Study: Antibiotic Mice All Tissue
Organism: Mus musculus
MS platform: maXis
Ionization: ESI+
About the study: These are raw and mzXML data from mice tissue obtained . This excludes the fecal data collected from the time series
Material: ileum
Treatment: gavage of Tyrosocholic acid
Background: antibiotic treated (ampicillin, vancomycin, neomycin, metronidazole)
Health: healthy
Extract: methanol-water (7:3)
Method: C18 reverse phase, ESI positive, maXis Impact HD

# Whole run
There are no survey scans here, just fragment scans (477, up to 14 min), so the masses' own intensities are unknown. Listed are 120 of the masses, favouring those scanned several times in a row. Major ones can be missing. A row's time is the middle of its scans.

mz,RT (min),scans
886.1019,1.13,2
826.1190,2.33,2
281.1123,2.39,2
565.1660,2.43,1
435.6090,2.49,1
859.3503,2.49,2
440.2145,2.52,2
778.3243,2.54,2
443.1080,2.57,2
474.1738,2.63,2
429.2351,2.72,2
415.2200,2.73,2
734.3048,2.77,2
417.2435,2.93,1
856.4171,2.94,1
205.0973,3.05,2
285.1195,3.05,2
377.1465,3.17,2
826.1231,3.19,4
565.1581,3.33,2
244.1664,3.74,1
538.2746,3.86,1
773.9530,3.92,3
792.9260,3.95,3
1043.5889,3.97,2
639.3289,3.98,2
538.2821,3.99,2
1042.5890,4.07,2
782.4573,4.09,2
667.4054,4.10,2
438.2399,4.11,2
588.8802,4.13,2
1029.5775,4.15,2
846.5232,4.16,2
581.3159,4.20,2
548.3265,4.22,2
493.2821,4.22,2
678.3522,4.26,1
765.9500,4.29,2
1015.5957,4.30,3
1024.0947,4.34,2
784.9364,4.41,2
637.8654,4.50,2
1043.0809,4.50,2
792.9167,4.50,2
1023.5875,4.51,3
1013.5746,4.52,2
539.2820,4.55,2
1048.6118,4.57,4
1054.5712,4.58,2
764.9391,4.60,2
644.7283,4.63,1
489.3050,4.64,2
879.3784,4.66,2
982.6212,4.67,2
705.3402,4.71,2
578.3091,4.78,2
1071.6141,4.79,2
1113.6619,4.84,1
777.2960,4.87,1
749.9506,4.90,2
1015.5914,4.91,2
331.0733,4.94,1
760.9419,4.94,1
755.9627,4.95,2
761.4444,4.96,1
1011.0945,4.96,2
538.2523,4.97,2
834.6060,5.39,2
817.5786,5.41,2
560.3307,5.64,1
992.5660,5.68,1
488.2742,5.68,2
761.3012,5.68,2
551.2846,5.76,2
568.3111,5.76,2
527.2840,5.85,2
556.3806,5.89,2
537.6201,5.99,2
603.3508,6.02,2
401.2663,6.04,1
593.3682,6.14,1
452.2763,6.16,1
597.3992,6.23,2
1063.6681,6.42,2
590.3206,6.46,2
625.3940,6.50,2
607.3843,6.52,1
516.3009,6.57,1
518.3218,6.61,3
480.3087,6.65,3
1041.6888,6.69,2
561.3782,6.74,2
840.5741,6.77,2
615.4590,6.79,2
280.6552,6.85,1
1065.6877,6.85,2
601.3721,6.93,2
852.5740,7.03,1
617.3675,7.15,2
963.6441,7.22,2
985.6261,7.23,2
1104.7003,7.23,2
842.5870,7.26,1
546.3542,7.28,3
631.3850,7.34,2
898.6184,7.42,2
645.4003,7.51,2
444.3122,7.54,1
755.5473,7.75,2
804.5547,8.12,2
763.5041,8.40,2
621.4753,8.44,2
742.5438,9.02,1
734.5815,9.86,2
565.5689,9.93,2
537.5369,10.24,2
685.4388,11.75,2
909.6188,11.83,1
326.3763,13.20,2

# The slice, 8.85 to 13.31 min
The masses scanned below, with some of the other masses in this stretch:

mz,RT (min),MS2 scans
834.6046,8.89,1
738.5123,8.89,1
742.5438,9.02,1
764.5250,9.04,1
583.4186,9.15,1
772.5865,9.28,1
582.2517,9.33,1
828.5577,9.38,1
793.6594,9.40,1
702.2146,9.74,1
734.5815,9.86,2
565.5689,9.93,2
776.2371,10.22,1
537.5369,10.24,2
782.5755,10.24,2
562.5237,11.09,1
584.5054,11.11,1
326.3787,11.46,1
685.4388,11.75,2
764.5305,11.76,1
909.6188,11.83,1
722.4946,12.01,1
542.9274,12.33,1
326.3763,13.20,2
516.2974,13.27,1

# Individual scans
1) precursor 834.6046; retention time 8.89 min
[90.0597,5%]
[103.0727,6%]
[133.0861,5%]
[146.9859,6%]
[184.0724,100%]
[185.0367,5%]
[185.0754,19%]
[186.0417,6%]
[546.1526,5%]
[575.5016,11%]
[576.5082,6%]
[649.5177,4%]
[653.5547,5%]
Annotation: C48H85NO8P+; most likely C48H84NO8P as [M+H]+. No structure assigned.

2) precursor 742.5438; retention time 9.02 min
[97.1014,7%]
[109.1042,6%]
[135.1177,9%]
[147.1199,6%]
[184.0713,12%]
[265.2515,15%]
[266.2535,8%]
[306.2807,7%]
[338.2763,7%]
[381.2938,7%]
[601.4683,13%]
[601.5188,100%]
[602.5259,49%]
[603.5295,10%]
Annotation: Ion formula C41H77NO8P+; adduct and structure open.

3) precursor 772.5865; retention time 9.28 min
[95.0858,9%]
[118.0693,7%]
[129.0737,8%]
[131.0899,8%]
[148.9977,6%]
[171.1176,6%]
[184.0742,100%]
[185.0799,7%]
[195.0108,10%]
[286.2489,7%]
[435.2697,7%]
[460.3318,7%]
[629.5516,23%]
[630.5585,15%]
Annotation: Ion formula C43H83NO8P+; adduct and structure open.

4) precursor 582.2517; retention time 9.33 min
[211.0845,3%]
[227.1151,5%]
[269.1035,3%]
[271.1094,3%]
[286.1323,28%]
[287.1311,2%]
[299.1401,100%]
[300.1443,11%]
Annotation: Candidate ion formulas, none certain: C28H40NO12+, score 0.21.

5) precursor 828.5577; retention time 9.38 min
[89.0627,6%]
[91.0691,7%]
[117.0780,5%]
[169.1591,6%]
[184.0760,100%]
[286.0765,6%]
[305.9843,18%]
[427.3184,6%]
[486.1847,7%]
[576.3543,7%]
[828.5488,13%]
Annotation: Best ion formula, uncertain: C48H79NO8P+.

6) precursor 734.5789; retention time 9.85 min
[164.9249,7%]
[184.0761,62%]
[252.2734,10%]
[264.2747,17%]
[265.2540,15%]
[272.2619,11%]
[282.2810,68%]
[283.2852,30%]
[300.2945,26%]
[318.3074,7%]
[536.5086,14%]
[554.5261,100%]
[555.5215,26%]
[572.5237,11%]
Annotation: Mass differences fit C6H10O5 to 572.5237. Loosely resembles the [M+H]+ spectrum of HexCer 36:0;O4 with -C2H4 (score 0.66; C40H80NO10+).

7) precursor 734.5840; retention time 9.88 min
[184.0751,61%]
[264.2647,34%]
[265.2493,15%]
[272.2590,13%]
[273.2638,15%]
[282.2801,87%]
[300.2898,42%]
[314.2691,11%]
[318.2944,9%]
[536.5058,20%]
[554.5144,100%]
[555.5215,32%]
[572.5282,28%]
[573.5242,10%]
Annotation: [M+H]+ of C40H79NO10. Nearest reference: HexCer 34:0;O4; the fit is partial. Sum composition; the individual chains are not resolved.

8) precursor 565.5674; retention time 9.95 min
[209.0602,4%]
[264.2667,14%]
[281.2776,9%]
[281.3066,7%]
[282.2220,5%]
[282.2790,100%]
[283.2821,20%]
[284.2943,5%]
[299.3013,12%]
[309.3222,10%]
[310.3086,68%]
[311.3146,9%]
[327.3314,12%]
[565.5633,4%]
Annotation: [M+H]+ of C36H72N2O2; probably N-[2-(hexadecanoylamino)ethyl]octadecanamide, CCCCCCCCCCCCCCCCCC(=O)NCCNC(=O)CCCCCCCCCCCCCCC or a near isomer.

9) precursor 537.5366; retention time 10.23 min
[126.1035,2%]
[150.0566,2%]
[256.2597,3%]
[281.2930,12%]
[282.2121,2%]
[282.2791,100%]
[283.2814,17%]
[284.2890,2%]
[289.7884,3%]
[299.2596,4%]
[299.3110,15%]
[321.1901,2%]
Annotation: [M+H]+ of C34H68N2O2; probably N-[2-(hexadecanoylamino)ethyl]hexadecanamide, CCCCCCCCCCCCCCCC(=O)NCCNC(=O)CCCCCCCCCCCCCCC or a near isomer.

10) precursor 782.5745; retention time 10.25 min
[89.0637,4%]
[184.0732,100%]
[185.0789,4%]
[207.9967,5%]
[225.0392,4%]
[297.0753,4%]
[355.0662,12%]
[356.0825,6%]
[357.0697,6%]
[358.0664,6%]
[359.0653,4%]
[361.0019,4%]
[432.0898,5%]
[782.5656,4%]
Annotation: Probably PC 36:4, C44H80NO8P, as [M+H]+.

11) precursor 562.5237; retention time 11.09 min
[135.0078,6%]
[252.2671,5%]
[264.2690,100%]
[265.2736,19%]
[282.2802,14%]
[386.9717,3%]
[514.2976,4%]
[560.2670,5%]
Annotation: Tentatively the lipid Cer 36:3;O2 (C36H67NO3, [M+H]+).

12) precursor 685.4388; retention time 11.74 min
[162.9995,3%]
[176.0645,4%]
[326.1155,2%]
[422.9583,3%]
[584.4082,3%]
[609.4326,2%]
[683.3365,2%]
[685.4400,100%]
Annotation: Best ion formula, uncertain: C42H63NaO4P+. Another ion of the same compound would help confirm this.

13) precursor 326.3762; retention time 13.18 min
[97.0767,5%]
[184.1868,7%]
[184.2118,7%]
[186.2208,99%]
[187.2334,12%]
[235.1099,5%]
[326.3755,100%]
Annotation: Tentatively Didecyl-dimethylammonium, CCCCCCCCCC[N+](C)(C)CCCCCCCCCC or a related isomer (C22H48N, [M]+). Likely class: Organonitrogen compounds.

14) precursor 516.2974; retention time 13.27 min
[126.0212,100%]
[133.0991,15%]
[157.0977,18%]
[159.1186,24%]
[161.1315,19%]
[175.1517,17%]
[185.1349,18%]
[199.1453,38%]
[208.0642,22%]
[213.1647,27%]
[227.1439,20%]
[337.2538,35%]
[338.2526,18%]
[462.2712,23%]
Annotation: C26H46NO7S+; most likely C26H45NO7S as [M+H]+. No structure assigned.

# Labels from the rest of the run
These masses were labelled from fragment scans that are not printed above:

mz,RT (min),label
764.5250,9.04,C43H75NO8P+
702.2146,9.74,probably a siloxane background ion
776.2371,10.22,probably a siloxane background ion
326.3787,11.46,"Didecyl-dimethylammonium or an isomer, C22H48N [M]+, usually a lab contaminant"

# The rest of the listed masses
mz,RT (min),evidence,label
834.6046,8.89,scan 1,probably C48H84NO8P [M+H]+
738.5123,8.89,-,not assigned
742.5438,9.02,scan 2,C41H77NO8P+
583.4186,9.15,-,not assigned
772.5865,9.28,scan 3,C43H83NO8P+
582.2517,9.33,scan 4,not assigned
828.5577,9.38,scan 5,tentatively C48H79NO8P+
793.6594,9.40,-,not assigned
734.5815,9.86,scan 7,"tentatively HexCer 34:0;O4 or an isomer, C40H79NO10 [M+H]+"
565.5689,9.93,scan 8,"likely N-[2-(hexadecanoylamino)ethyl]octadecanamide or an isomer, C36H72N2O2 [M+H]+, usually a lab contaminant"
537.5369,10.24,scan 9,"likely N-[2-(hexadecanoylamino)ethyl]hexadecanamide or an isomer, C34H68N2O2 [M+H]+, usually a lab contaminant"
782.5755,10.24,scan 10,"likely PC 36:4, C44H80NO8P [M+H]+"
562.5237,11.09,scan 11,"tentatively Cer 36:3;O2, C36H67NO3 [M+H]+"
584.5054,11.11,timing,probably [M+Na]+ of the molecule that gives 562.5237 (tentatively Cer 36:3;O2)
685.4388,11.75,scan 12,tentatively C42H63NaO4P+
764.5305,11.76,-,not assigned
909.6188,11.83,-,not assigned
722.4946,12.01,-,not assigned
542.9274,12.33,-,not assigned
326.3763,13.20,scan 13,"tentatively Didecyl-dimethylammonium or an isomer, C22H48N [M]+, usually a lab contaminant"
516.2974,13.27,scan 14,probably C26H45NO7S [M+H]+

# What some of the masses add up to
- At 11.09 min, 2 masses probably come from one molecule, tentatively Cer 36:3;O2 (C36H67NO3): 562.5237 [M+H]+ and 584.5054 [M+Na]+.